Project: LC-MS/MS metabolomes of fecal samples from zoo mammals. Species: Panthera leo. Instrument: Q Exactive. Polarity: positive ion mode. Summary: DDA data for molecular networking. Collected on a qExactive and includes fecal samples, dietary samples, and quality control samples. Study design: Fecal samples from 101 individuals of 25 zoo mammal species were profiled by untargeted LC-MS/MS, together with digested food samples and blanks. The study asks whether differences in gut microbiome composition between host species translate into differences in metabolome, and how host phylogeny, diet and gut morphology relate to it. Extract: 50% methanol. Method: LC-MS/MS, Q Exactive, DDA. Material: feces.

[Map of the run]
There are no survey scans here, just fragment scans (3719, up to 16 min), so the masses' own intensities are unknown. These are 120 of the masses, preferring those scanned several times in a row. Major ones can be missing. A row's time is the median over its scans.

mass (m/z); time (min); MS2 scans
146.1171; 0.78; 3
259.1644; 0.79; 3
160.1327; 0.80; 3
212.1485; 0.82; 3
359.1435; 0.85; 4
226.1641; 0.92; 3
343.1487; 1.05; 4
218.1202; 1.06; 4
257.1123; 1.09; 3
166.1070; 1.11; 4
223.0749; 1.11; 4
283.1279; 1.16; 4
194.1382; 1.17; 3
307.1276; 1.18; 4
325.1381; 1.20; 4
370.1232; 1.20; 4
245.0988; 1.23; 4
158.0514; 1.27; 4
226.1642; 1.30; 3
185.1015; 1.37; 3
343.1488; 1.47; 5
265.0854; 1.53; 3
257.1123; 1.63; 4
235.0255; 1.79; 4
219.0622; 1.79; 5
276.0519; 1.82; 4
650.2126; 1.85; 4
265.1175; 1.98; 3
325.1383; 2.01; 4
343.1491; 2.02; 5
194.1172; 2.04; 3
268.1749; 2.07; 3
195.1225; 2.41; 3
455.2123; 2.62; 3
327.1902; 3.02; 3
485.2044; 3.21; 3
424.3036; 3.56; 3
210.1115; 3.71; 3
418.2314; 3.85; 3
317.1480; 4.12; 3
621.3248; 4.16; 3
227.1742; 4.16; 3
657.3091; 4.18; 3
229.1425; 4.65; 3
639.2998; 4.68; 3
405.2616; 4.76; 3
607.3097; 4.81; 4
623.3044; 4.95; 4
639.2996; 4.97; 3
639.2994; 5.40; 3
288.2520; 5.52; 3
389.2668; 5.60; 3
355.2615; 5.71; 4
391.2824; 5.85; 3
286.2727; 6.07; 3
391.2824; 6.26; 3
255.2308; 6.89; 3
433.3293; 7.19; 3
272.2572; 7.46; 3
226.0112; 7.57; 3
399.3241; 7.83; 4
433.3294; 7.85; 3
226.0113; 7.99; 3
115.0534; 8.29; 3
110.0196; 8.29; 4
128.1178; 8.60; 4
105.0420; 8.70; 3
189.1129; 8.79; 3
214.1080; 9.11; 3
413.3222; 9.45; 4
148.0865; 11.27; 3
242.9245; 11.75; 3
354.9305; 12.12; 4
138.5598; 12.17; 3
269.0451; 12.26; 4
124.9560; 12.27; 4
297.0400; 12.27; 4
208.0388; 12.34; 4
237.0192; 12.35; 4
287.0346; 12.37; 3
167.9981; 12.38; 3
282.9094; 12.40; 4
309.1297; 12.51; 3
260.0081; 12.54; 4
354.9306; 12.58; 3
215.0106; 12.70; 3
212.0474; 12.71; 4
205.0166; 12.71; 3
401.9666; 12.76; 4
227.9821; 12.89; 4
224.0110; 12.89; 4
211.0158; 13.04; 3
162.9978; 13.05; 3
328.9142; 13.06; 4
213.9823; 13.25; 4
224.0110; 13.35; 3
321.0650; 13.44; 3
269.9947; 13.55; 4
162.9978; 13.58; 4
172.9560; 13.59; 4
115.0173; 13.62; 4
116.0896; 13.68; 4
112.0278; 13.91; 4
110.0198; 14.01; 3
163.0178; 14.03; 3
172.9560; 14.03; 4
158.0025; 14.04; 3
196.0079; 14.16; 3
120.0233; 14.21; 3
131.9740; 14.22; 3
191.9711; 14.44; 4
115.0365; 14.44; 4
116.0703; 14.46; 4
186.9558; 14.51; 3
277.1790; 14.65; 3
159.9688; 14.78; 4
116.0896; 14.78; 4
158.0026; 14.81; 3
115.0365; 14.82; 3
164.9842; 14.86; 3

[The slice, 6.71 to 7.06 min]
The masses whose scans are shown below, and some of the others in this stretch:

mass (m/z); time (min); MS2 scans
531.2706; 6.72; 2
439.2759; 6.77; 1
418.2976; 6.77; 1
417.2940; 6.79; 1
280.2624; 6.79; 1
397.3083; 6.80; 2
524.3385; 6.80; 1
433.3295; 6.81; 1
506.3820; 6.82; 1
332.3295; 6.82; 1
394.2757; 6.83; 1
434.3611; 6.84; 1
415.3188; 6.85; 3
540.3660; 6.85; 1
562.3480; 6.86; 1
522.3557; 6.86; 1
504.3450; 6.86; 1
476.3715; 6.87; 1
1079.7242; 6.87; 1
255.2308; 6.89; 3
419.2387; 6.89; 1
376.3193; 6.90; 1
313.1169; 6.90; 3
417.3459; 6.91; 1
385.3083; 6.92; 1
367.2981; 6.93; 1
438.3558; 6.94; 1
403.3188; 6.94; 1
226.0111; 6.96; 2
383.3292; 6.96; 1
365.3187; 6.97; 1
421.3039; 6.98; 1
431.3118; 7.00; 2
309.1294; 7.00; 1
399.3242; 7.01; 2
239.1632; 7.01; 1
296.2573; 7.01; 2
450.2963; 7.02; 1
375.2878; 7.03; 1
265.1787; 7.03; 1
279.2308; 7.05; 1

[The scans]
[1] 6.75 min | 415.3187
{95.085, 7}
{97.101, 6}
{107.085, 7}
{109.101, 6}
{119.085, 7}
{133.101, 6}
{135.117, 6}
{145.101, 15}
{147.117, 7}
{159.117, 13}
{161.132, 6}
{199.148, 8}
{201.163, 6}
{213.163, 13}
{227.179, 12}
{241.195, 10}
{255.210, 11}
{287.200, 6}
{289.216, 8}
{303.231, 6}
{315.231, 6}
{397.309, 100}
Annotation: Putatively trihydroxycholestanoic acid (C27H46O5, [M+H-2H2O]+): CC(CCCC(C)C1CCC2C3C(O)CC4CC(O)CCC4(C)C3CC(O)C12C)C(=O)O.
Annotated peaks:
- m/z 397.309 C27H41O2+ loss of H2O
- m/z 315.231 C21H31O2+
- m/z 303.231 C20H31O2+
- m/z 289.216 C19H29O2+
- m/z 287.200 C19H27O2+
- m/z 255.210 C19H27+
- m/z 241.195 C18H25+
- m/z 227.179 C17H23+
- m/z 213.163 C16H21+
- m/z 201.163 C15H21+
- m/z 199.148 C15H19+
- m/z 161.132 C12H17+
- m/z 159.117 C12H15+
- m/z 147.117 C11H15+
- m/z 145.101 C11H13+
- m/z 135.117 C10H15+
- m/z 133.101 C10H13+
- m/z 119.085 C9H11+
- m/z 109.101 C8H13+
- m/z 107.085 C8H11+
- m/z 95.085 C7H11+

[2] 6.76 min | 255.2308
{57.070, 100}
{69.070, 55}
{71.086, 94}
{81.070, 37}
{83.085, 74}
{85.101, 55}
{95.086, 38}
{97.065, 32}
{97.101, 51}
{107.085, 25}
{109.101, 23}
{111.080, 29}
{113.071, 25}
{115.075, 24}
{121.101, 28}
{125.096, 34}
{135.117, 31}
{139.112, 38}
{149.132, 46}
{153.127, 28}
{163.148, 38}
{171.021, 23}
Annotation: Ion formula C16H31O2+; adduct and structure open. Estimated probability 1.00.
Annotated peaks:
- m/z 153.127 C10H17O+
- m/z 139.112 C9H15O+
- m/z 135.117 C10H15+
- m/z 125.096 C8H13O+
- m/z 121.101 C9H13+
- m/z 115.075 C6H11O2+
- m/z 111.080 C7H11O+
- m/z 109.101 C8H13+
- m/z 107.085 C8H11+
- m/z 97.101 C7H13+
- m/z 97.065 C6H9O+
- m/z 95.086 C7H11+
- m/z 85.101 C6H13+
- m/z 83.085 C6H11+
- m/z 81.070 C6H9+
- m/z 71.086 C5H11+
- m/z 69.070 C5H9+
- m/z 57.070 C4H9+

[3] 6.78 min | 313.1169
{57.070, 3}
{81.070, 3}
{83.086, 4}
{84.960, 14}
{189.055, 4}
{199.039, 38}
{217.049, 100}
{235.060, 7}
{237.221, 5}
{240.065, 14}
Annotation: Ion C17H17N2O4+; neutral C17H16N2O4, RDBE 11; structure open.
Annotated peaks:
- m/z 240.065 C14H10NO3+ loss of C3H7NO
- m/z 217.049 C12H9O4+ loss of C5H8N2
- m/z 199.039 C12H7O3+

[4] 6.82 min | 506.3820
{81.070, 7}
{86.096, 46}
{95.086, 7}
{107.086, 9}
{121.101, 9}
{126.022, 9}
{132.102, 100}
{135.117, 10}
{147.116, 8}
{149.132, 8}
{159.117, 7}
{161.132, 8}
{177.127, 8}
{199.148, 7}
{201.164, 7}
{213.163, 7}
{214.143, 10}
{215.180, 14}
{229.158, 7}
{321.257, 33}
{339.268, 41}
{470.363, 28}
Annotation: Likely leucinodeoxycholic acid, CC(C)CC(NC(=O)CCC(C)C1CCC2C3CCC4CC(O)CCC4(C)C3CC(O)C12C)C(=O)O or a close isomer (C30H51NO5, [M+H]+). Estimated probability 0.73.
Annotated peaks:
- m/z 470.363 C30H48NO3+ loss of 2 H2O
- m/z 229.158 C16H21O+
- m/z 215.180 C16H23+
- m/z 214.143 C11H20NO3+
- m/z 213.163 C16H21+
- m/z 201.164 C15H21+
- m/z 199.148 C15H19+
- m/z 177.127 C12H17O+
- m/z 161.132 C12H17+
- m/z 159.117 C12H15+
- m/z 149.132 C11H17+
- m/z 147.116 C11H15+
- m/z 135.117 C10H15+
- m/z 132.102 C6H14NO2+
- m/z 121.101 C9H13+
- m/z 107.086 C8H11+
- m/z 95.086 C7H11+
- m/z 86.096 C5H12N+
- m/z 81.070 C6H9+

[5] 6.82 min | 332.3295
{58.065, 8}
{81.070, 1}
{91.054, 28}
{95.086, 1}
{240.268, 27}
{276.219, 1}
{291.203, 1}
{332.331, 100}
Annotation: Ion formula C23H42N+; adduct and structure open. Estimated probability 1.00.
Annotated peaks:
- m/z 332.331 precursor
- m/z 240.268 C16H34N+ loss of C7H8
- m/z 91.054 C7H7+
- m/z 58.065 C3H8N+

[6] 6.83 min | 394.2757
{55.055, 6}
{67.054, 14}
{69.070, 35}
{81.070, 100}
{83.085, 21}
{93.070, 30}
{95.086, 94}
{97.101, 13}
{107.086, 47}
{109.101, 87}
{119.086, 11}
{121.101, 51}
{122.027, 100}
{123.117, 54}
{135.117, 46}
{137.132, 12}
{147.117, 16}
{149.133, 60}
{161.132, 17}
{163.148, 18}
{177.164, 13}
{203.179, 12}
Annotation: [M+H]+ of C23H39NO2S; best candidate, uncertain: S-geranylgeranyl-cysteine, CC(C)=CCCC(C)=CCCC(C)=CCCC(C)=CCSCC(N)C(=O)O. Estimated probability 0.59.
Possible structures for C23H39NO2S [M+H]+ (probability):
- S-geranylgeranyl-cysteine, CC(C)=CCCC(C)=CCCC(C)=CCCC(C)=CCSCC(N)C(=O)O, p=59%
- CC(C)=CCCC(C)=CCC(C=C(C)CCC=C(C)C)SCC(N)C(=O)O, p=6%
- CC(C)=CCCC(C)=CCCC(C)=CCCC(C)=CCNC(CS)C(=O)O, p=5%
- CC(C)=CCCC(C)=CCCC(C)=CCCC(C)=CCOC(=O)C(N)CS, p=3%
- not listed, p=27%
Annotated peaks:
- m/z 203.179 C15H23+
- m/z 177.164 C13H21+
- m/z 163.148 C12H19+
- m/z 161.132 C12H17+
- m/z 149.133 C11H17+
- m/z 147.117 C11H15+
- m/z 137.132 C10H17+
- m/z 135.117 C10H15+
- m/z 123.117 C9H15+
- m/z 122.027 C3H8NO2S+
- m/z 121.101 C9H13+
- m/z 119.086 C9H11+
- m/z 109.101 C8H13+
- m/z 107.086 C8H11+
- m/z 97.101 C7H13+
- m/z 95.086 C7H11+
- m/z 93.070 C7H9+
- m/z 83.085 C6H11+
- m/z 81.070 C6H9+
- m/z 69.070 C5H9+
- m/z 67.054 C5H7+
- m/z 55.055 C4H7+

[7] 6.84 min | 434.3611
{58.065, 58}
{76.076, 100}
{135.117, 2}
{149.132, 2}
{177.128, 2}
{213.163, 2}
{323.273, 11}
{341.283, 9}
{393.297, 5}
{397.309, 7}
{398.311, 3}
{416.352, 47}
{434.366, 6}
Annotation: Ion C27H48NO3+, likely [M+H]+ of C27H47NO3; structure open. Estimated probability 0.95.
Possible structures for C27H47NO3 [M+H]+ (probability):
- CC(CCC(=O)NCCCO)C1CCC2C3CCC4CC(O)CCC4(C)C3CCC12C, p=43%
- not listed, p=57%
Annotated peaks:
- m/z 434.366 precursor
- m/z 416.352 C27H46NO2+ loss of H2O
- m/z 341.283 C24H37O+
- m/z 323.273 C24H35+
- m/z 76.076 C3H10NO+
- m/z 58.065 C3H8N+

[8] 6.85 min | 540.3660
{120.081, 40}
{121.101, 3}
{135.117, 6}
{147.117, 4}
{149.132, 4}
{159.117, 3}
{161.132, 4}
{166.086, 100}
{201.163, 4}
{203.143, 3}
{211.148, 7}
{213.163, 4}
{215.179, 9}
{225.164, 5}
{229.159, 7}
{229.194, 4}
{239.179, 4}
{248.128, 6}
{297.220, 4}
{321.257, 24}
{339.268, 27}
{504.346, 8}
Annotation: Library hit: Phe-DCA; C33H49NO5; [M+H]+; CC(CCC(=O)NC(Cc1ccccc1)C(=O)O)C1CCC2C3CCC4CC(O)CCC4(C)C3CC(O)C12C. The isomer Phe-HDCA (CC(CCC(=O)NC(Cc1ccccc1)C(=O)O)C1CCC2C3CC(O)C4CC(O)CCC4(C)C3CCC12C) fits about as well.
Annotated peaks:
- m/z 504.346 C33H46NO3+ loss of 2 H2O
- m/z 339.268 C24H35O+
- m/z 321.257 C24H33+
- m/z 297.220 C21H29O+
- m/z 248.128 C14H18NO3+
- m/z 239.179 C18H23+
- m/z 229.194 C17H25+
- m/z 229.159 C16H21O+
- m/z 225.164 C17H21+
- m/z 215.179 C16H23+
- m/z 213.163 C16H21+
- m/z 211.148 C16H19+
- m/z 203.143 C14H19O+
- m/z 201.163 C15H21+
- m/z 166.086 C9H12NO2+
- m/z 161.132 C12H17+
- m/z 159.117 C12H15+
- m/z 149.132 C11H17+
- m/z 147.117 C11H15+
- m/z 135.117 C10H15+
- m/z 121.101 C9H13+
- m/z 120.081 C8H10N+

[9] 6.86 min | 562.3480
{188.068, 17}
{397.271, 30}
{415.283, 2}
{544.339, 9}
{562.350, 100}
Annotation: Comes out with scan 8, and the two masses fit one molecule, C33H49NO5, as [M+H]+ there and [M+Na]+ here. Phe-DCA, CC(CCC(=O)NC(Cc1ccccc1)C(=O)O)C1CCC2C3CCC4CC(O)CCC4(C)C3CC(O)C12C or a close isomer (C33H49NO5, [M+Na]+). Estimated probability 0.97. Likely class: Steroids and steroid derivatives.
Possible structures for C33H49NO5 [M+Na]+ (probability):
- Phe-DCA, CC(CCC(=O)NC(Cc1ccccc1)C(=O)O)C1CCC2C3CCC4CC(O)CCC4(C)C3CC(O)C12C, p=48%
- Phenylalanine conjugated chenodeoxycholic acid, CC(CCC(=O)NC(Cc1ccccc1)C(=O)O)C1CCC2C3C(O)CC4CC(O)CCC4(C)C3CCC12C, p=6%
- CC(CCC(=O)NC(Cc1ccccc1)C(=O)O)C1CCC2C3C(O)CC4CCCCC4(C)C3CC(O)C12C (in silico), p=4%
- not listed, p=42%
Annotated peaks:
- m/z 562.350 precursor
- m/z 544.339 C33H47NNaO4+ loss of H2O
- m/z 397.271 C24H38NaO3+
- m/z 188.068 C9H11NNaO2+

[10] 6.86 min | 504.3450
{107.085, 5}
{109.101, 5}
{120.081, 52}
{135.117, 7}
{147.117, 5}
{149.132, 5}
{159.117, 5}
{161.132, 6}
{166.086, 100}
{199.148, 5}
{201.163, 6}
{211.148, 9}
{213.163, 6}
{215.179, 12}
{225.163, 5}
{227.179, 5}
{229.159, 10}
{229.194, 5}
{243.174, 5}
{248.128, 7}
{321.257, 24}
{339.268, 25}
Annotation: Appears at about the same time as scan 8, and the two masses fit one molecule, C33H49NO5, as [M+H]+ there and [M+H-2H2O]+ here. The ion is then C33H46NO3+.
Annotated peaks:
- m/z 339.268 C24H35O+
- m/z 321.257 C24H33+
- m/z 248.128 C14H18NO3+
- m/z 243.174 C17H23O+
- m/z 229.159 C16H21O+
- m/z 227.179 C17H23+
- m/z 225.163 C17H21+
- m/z 215.179 C16H23+
- m/z 213.163 C16H21+
- m/z 211.148 C16H19+
- m/z 201.163 C15H21+
- m/z 199.148 C15H19+
- m/z 166.086 C9H12NO2+
- m/z 161.132 C12H17+
- m/z 159.117 C12H15+
- m/z 149.132 C11H17+
- m/z 147.117 C11H15+
- m/z 135.117 C10H15+
- m/z 120.081 C8H10N+
- m/z 109.101 C8H13+
- m/z 107.085 C8H11+

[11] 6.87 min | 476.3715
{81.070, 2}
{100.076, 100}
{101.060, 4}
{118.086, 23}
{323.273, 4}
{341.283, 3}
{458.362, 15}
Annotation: Ion formula C29H50NO4+; adduct and structure open. Estimated probability 1.00.
Annotated peaks:
- m/z 458.362 C29H48NO3+ loss of H2O
- m/z 118.086 C5H12NO2+
- m/z 101.060 C5H9O2+
- m/z 100.076 C5H10NO+

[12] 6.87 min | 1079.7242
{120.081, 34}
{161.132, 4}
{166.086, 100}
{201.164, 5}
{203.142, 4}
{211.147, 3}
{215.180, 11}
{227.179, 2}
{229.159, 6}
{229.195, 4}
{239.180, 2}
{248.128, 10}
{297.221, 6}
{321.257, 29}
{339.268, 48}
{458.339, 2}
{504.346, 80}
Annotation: Comes out with scan 8, and the two masses fit one molecule, C33H49NO5, as [M+H]+ there and [2M+H]+ here. The ion is then C66H99N2O10+.
Annotated peaks:
- m/z 504.346 C33H46NO3+
- m/z 339.268 C24H35O+
- m/z 321.257 C24H33+
- m/z 297.221 C21H29O+
- m/z 248.128 C14H18NO3+
- m/z 229.195 C17H25+
- m/z 229.159 C16H21O+
- m/z 215.180 C16H23+
- m/z 203.142 C14H19O+
- m/z 201.164 C15H21+
- m/z 166.086 C9H12NO2+
- m/z 161.132 C12H17+
- m/z 120.081 C8H10N+

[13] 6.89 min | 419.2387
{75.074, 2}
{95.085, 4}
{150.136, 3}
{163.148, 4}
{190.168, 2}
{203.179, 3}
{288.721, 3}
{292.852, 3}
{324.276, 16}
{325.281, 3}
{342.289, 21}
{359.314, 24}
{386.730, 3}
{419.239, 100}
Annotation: Fragments with one fitting formula: 163.148 C12H19+, 95.085 C7H11+.

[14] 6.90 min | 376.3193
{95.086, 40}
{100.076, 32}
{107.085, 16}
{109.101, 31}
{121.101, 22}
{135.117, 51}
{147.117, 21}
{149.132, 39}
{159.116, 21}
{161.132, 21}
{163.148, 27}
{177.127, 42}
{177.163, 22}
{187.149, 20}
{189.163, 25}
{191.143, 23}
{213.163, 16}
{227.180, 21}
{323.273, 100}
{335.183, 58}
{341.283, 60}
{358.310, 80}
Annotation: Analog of Lithocholic acid (CC(CCC(=O)O)C1CCC2C3CCC4CC(O)CCC4(C)C3CCC12C); mass difference -0.9840, +HN -O. That gives C24H41NO2 ([M+H]+). The link is tentative.
Annotated peaks:
- m/z 358.310 C24H40NO+ loss of H2O
- m/z 341.283 C24H37O+ loss of H2O + NH3
- m/z 323.273 C24H35+ loss of 2 H2O + NH3
- m/z 189.163 C14H21+
- m/z 187.149 C14H19+
- m/z 177.163 C13H21+
- m/z 177.127 C12H17O+
- m/z 163.148 C12H19+
- m/z 161.132 C12H17+
- m/z 159.116 C12H15+
- m/z 149.132 C11H17+
- m/z 147.117 C11H15+
- m/z 135.117 C10H15+
- m/z 121.101 C9H13+
- m/z 109.101 C8H13+
- m/z 107.085 C8H11+
- m/z 95.086 C7H11+

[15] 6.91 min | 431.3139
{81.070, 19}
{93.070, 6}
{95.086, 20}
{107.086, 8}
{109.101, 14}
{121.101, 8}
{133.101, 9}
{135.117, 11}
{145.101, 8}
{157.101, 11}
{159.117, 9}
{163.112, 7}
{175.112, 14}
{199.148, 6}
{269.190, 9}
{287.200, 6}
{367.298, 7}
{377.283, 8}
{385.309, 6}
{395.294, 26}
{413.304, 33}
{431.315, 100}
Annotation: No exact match. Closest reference: 9-acetyl-17-hydroxy-10,14-dimethyl-20-oxahexacyclo[11.9.0.0<2,10>.0<4,9>.0<14, 19>.0<19,21>]docosane, CC(=O)C12CCCCC1CC1C3CC4OC45CC(O)CCC5(C)C3CCC12C ([M+H]+ 387.2894), shifted by +44.0262 (+C2H4O). Ion C27H43O4+, neutral C27H42O4. Treat the relationship as a lead only.
Annotated peaks:
- m/z 431.315 precursor
- m/z 413.304 C27H41O3+ loss of H2O
- m/z 395.294 C27H39O2+ loss of 2 H2O
- m/z 377.283 C27H37O+ loss of 3 H2O
- m/z 269.190 C19H25O+
- m/z 199.148 C15H19+
- m/z 175.112 C12H15O+
- m/z 163.112 C11H15O+
- m/z 159.117 C12H15+
- m/z 157.101 C12H13+
- m/z 145.101 C11H13+
- m/z 135.117 C10H15+
- m/z 133.101 C10H13+
- m/z 121.101 C9H13+
- m/z 109.101 C8H13+
- m/z 107.086 C8H11+
- m/z 95.086 C7H11+
- m/z 93.070 C7H9+
- m/z 81.070 C6H9+

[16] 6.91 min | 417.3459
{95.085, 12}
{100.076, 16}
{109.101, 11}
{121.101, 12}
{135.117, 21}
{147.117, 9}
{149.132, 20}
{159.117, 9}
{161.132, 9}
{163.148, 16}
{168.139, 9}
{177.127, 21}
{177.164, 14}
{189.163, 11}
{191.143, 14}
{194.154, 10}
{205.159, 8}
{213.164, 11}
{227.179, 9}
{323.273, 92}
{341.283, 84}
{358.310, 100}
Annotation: Tentative composition C26H45N2O2+. Estimated probability 0.69.
Annotated peaks:
- m/z 358.310 C24H40NO+ loss of C2H5NO
- m/z 341.283 C24H37O+ loss of C2H8N2O
- m/z 323.273 C24H35+
- m/z 227.179 C17H23+
- m/z 213.164 C16H21+
- m/z 205.159 C14H21O+
- m/z 194.154 C12H20NO+
- m/z 191.143 C13H19O+
- m/z 189.163 C14H21+
- m/z 177.164 C13H21+
- m/z 177.127 C12H17O+
- m/z 168.139 C10H18NO+
- m/z 163.148 C12H19+
- m/z 161.132 C12H17+
- m/z 159.117 C12H15+
- m/z 149.132 C11H17+
- m/z 147.117 C11H15+
- m/z 135.117 C10H15+
- m/z 121.101 C9H13+
- m/z 109.101 C8H13+
- m/z 100.076 C5H10NO+
- m/z 95.085 C7H11+

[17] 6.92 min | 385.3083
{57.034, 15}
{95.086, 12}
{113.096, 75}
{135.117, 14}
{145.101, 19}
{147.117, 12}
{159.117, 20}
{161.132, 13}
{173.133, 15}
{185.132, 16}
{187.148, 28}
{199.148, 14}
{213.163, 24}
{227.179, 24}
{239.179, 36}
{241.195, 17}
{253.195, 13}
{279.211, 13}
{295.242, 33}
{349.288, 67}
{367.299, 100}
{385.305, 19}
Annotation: Ion formula C26H41O2+; adduct and structure open. Estimated probability 0.99. Likely class: Steroids and steroid derivatives.
Annotated peaks:
- m/z 367.299 C26H39O+ loss of H2O
- m/z 349.288 C26H37+ loss of 2 H2O
- m/z 295.242 C22H31+ loss of C4H10O2
- m/z 253.195 C19H25+
- m/z 241.195 C18H25+
- m/z 239.179 C18H23+
- m/z 227.179 C17H23+
- m/z 213.163 C16H21+
- m/z 199.148 C15H19+
- m/z 187.148 C14H19+
- m/z 185.132 C14H17+
- m/z 173.133 C13H17+
- m/z 161.132 C12H17+
- m/z 159.117 C12H15+
- m/z 147.117 C11H15+
- m/z 145.101 C11H13+
- m/z 135.117 C10H15+
- m/z 113.096 C7H13O+
- m/z 95.086 C7H11+
- m/z 57.034 C3H5O+

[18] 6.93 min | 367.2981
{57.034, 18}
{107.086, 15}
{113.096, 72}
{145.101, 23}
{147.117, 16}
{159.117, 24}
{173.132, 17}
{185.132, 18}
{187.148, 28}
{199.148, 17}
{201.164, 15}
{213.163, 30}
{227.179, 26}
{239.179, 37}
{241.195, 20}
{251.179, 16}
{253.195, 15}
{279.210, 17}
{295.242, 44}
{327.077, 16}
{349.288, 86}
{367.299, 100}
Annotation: Ion formula C26H39O+; adduct and structure open. Estimated probability 1.00. Likely class: Steroids and steroid derivatives.
Annotated peaks:
- m/z 367.299 precursor
- m/z 349.288 C26H37+ loss of H2O
- m/z 295.242 C22H31+ loss of C4H8O
- m/z 279.210 C21H27+ loss of C5H12O
- m/z 253.195 C19H25+
- m/z 251.179 C19H23+
- m/z 241.195 C18H25+
- m/z 239.179 C18H23+
- m/z 227.179 C17H23+
- m/z 213.163 C16H21+
- m/z 201.164 C15H21+
- m/z 199.148 C15H19+
- m/z 187.148 C14H19+
- m/z 185.132 C14H17+
- m/z 173.132 C13H17+
- m/z 159.117 C12H15+
- m/z 147.117 C11H15+
- m/z 145.101 C11H13+
- m/z 113.096 C7H13O+
- m/z 107.086 C8H11+
- m/z 57.034 C3H5O+

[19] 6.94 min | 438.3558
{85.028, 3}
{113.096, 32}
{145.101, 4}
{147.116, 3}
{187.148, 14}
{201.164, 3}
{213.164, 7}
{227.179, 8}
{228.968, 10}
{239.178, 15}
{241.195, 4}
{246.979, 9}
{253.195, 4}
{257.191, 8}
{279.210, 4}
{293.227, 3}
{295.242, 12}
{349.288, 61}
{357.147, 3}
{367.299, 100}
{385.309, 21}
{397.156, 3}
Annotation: Tentatively CCC(=O)CCC(C)C1CCC2C3C(O)CC4CC(O)CCC4(C)C3CC(O)C12C or a related isomer (C26H44O4, [M+NH4]+). Estimated probability 0.51.
Possible structures for C26H44O4 [M+NH4]+ (probability):
- CCC(=O)CCC(C)C1CCC2C3C(O)CC4CC(O)CCC4(C)C3CC(O)C12C, p=40%
- CC(C=O)CC(C)C1CCC2C3C(O)C(C)C4CC(O)CCC4(C)C3CC(O)C12C, p=7%
- CC(=O)CCC(C)C1CCC2C3C(O)CC4(C)CC(O)CCC4(C)C3CC(O)C12C, p=4%
- CCC(=O)CCC(C)C1CCC2C3CC(O)C4CC(O)CCC4(C)C3CC(O)C12C, p=4%
- not listed, p=45%
Annotated peaks:
- m/z 385.309 C26H41O2+ loss of 2 H2O + NH3
- m/z 367.299 C26H39O+
- m/z 349.288 C26H37+
- m/z 227.179 C17H23+
- m/z 213.164 C16H21+
- m/z 187.148 C14H19+
- m/z 113.096 C7H13O+

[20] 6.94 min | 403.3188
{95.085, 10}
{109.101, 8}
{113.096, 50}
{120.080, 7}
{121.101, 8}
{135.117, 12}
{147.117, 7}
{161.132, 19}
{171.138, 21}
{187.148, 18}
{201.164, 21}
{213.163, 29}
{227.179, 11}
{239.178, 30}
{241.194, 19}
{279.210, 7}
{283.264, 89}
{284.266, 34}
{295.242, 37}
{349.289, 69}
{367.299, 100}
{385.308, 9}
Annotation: Ion formula C26H43O3+; adduct and structure open. Estimated probability 1.00.
Annotated peaks:
- m/z 367.299 C26H39O+ loss of 2 H2O
- m/z 349.289 C26H37+ loss of 3 H2O
- m/z 283.264 C18H35O2+
- m/z 241.194 C18H25+
- m/z 227.179 C17H23+
- m/z 213.163 C16H21+
- m/z 201.164 C15H21+
- m/z 187.148 C14H19+
- m/z 171.138 C10H19O2+
- m/z 161.132 C12H17+
- m/z 147.117 C11H15+
- m/z 135.117 C10H15+
- m/z 121.101 C9H13+
- m/z 113.096 C7H13O+
- m/z 109.101 C8H13+
- m/z 95.085 C7H11+

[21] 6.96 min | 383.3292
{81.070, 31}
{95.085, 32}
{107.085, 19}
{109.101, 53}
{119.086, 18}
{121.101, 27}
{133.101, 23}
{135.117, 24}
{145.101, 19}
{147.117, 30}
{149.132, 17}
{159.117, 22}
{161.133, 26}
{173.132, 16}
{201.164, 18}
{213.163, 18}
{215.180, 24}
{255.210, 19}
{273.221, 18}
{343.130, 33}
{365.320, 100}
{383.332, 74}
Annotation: Ion formula C27H43O+; adduct and structure open. Estimated probability 1.00. Likely class: Steroids and steroid derivatives.
Annotated peaks:
- m/z 383.332 precursor
- m/z 365.320 C27H41+ loss of H2O
- m/z 273.221 C19H29O+
- m/z 255.210 C19H27+
- m/z 215.180 C16H23+
- m/z 213.163 C16H21+
- m/z 201.164 C15H21+
- m/z 173.132 C13H17+
- m/z 161.133 C12H17+
- m/z 159.117 C12H15+
- m/z 149.132 C11H17+
- m/z 147.117 C11H15+
- m/z 145.101 C11H13+
- m/z 135.117 C10H15+
- m/z 133.101 C10H13+
- m/z 121.101 C9H13+
- m/z 119.086 C9H11+
- m/z 109.101 C8H13+
- m/z 107.085 C8H11+
- m/z 95.085 C7H11+
- m/z 81.070 C6H9+

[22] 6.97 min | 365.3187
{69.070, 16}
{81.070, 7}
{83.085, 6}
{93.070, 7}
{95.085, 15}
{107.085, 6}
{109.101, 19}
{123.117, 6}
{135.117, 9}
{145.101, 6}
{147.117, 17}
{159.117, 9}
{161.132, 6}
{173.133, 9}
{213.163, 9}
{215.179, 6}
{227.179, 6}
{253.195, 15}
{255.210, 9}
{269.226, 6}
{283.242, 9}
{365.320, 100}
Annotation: Ion formula C27H41+; adduct and structure open. Estimated probability 0.99.
Annotated peaks:
- m/z 365.320 precursor
- m/z 283.242 C21H31+ loss of C6H10
- m/z 269.226 C20H29+ loss of C7H12
- m/z 255.210 C19H27+
- m/z 253.195 C19H25+
- m/z 227.179 C17H23+
- m/z 215.179 C16H23+
- m/z 213.163 C16H21+
- m/z 173.133 C13H17+
- m/z 161.132 C12H17+
- m/z 159.117 C12H15+
- m/z 147.117 C11H15+
- m/z 145.101 C11H13+
- m/z 135.117 C10H15+
- m/z 123.117 C9H15+
- m/z 109.101 C8H13+
- m/z 107.085 C8H11+
- m/z 95.085 C7H11+
- m/z 93.070 C7H9+
- m/z 83.085 C6H11+
- m/z 81.070 C6H9+
- m/z 69.070 C5H9+

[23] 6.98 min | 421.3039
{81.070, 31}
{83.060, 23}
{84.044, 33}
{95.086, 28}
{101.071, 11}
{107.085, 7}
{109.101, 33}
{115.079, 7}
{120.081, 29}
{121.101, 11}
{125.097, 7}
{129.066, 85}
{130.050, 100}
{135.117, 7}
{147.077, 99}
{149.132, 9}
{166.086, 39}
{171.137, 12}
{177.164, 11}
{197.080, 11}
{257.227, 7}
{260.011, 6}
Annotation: Ion C24H41N2O4+, likely [M+H]+ of C24H40N2O4; structure open. Estimated probability 0.76.
Annotated peaks:
- m/z 197.080 C10H13O4+
- m/z 177.164 C13H21+
- m/z 171.137 C10H19O2+
- m/z 166.086 C9H12NO2+
- m/z 149.132 C11H17+
- m/z 147.077 C5H11N2O3+
- m/z 135.117 C10H15+
- m/z 130.050 C5H8NO3+
- m/z 129.066 C5H9N2O2+
- m/z 125.097 C8H13O+
- m/z 121.101 C9H13+
- m/z 120.081 C8H10N+
- m/z 109.101 C8H13+
- m/z 107.085 C8H11+
- m/z 101.071 C4H9N2O+
- m/z 95.086 C7H11+
- m/z 84.044 C4H6NO+
- m/z 83.060 C4H7N2+
- m/z 81.070 C6H9+

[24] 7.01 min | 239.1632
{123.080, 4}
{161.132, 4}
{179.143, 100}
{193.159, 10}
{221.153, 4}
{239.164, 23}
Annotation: Tentatively 3,4-Dimethyl-5-pentyl-2-furanpropanoic acid, CCCCCc1oc(CCC(=O)O)c(C)c1C or a related isomer (C14H22O3, [M+H]+). Estimated probability 0.56.
Possible structures for C14H22O3 [M+H]+ (probability):
- 3,4-Dimethyl-5-pentyl-2-furanpropanoic acid, CCCCCc1oc(CCC(=O)O)c(C)c1C, p=43%
- not listed, p=57%
Annotated peaks:
- m/z 239.164 precursor
- m/z 193.159 C13H21O+ loss of CH2O2
- m/z 179.143 C12H19O+ loss of C2H4O2
- m/z 161.132 C12H17+ loss of C2H6O3

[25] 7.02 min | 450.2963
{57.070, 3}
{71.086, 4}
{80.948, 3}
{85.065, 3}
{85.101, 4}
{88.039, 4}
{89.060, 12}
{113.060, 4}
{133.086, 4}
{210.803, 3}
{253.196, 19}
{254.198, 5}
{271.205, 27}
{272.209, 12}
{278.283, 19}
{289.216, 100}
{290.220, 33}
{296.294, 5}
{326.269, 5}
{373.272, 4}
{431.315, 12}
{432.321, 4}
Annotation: Tentative composition C22H45NO6P+. A better scan would help confirm this. Estimated probability 0.82.
Annotated peaks:
- m/z 326.269 C19H36NO3+
- m/z 296.294 C19H38NO+
- m/z 289.216 C19H29O2+
- m/z 278.283 C19H36N+
- m/z 271.205 C19H27O+
- m/z 88.039 C3H6NO2+

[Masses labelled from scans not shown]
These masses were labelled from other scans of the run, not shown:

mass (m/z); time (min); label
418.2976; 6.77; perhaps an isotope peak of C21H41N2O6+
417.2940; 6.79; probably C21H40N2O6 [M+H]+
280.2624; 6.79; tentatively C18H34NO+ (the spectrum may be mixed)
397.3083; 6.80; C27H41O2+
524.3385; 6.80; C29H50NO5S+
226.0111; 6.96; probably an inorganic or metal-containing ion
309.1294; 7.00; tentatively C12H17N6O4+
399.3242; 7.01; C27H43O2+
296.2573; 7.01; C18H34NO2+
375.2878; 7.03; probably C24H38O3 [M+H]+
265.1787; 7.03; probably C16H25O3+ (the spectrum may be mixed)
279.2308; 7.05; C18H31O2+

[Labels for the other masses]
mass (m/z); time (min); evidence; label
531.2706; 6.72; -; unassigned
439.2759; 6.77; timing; probably [M+Na]+ of the molecule that gives 417.2940 (C21H40N2O6)
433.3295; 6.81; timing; probably [M+H-H2O]+ of the molecule that gives 415.3188 (putatively trihydroxycholestanoic acid)
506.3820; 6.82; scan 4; likely leucinodeoxycholic acid or an isomer, C30H51NO5 [M+H]+
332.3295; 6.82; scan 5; C23H42N+
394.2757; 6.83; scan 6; tentatively S-geranylgeranyl-cysteine, C23H39NO2S [M+H]+
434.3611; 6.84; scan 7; probably C27H47NO3 [M+H]+
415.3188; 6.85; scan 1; putatively trihydroxycholestanoic acid, C27H46O5 [M+H-2H2O]+
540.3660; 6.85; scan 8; putatively Phe-DCA or an isomer, C33H49NO5 [M+H]+
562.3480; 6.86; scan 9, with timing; probably [M+Na]+ of the molecule that gives 540.3660 (putatively Phe-DCA or an isomer)
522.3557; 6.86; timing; probably [M+H-H2O]+ of the molecule that gives 540.3660 (putatively Phe-DCA or an isomer)
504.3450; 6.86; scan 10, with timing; probably [M+H-2H2O]+ of the molecule that gives 540.3660 (putatively Phe-DCA or an isomer)
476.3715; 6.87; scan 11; C29H50NO4+
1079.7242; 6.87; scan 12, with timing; probably [2M+H]+ of the molecule that gives 540.3660 (putatively Phe-DCA or an isomer)
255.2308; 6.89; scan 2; C16H31O2+
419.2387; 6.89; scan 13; unassigned
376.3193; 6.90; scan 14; probably C24H41NO2 [M+H]+
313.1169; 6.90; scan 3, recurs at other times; C17H17N2O4+ (perhaps background, or a peak's tail)
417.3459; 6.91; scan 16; tentatively C26H45N2O2+
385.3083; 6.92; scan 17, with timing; probably [M+H-2H2O]+ of the molecule that gives 438.3558 (C26H44O4)
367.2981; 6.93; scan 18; C26H39O+
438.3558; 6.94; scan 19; tentatively CCC(=O)CCC(C)C1CCC2C3C(O)CC4CC(O)CCC4(C)C3CC(O)C12C or an isomer, C26H44O4 [M+NH4]+
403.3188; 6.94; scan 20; C26H43O3+
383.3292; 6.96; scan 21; C27H43O+
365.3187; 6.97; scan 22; C27H41+
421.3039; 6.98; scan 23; probably C24H40N2O4 [M+H]+
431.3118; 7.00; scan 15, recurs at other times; probably C27H42O4 [M+H]+ (perhaps background, or a peak's tail)
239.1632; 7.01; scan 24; tentatively 3,4-Dimethyl-5-pentyl-2-furanpropanoic acid or an isomer, C14H22O3 [M+H]+
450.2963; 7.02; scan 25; tentatively C22H45NO6P+

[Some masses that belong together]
- At 6.79 min, 2 masses probably come from one molecule, C21H40N2O6: 417.2940 [M+H]+ and 439.2759 [M+Na]+.
- At 6.85 min, 2 masses probably come from one molecule, putatively trihydroxycholestanoic acid (C27H46O5): 415.3188 [M+H-2H2O]+ and 433.3295 [M+H-H2O]+.
- At 6.85 min, 5 masses probably come from one molecule, putatively Phe-DCA or an isomer (C33H49NO5): 540.3660 [M+H]+, 562.3480 [M+Na]+, 522.3557 [M+H-H2O]+, 504.3450 [M+H-2H2O]+ and 1079.7242 [2M+H]+.
- At 6.94 min, 2 masses probably come from one molecule, tentatively CCC(=O)CCC(C)C1CCC2C3C(O)CC4CC(O)CCC4(C)C3CC(O)C12C or an isomer (C26H44O4): 438.3558 [M+NH4]+ and 385.3083 [M+H-2H2O]+.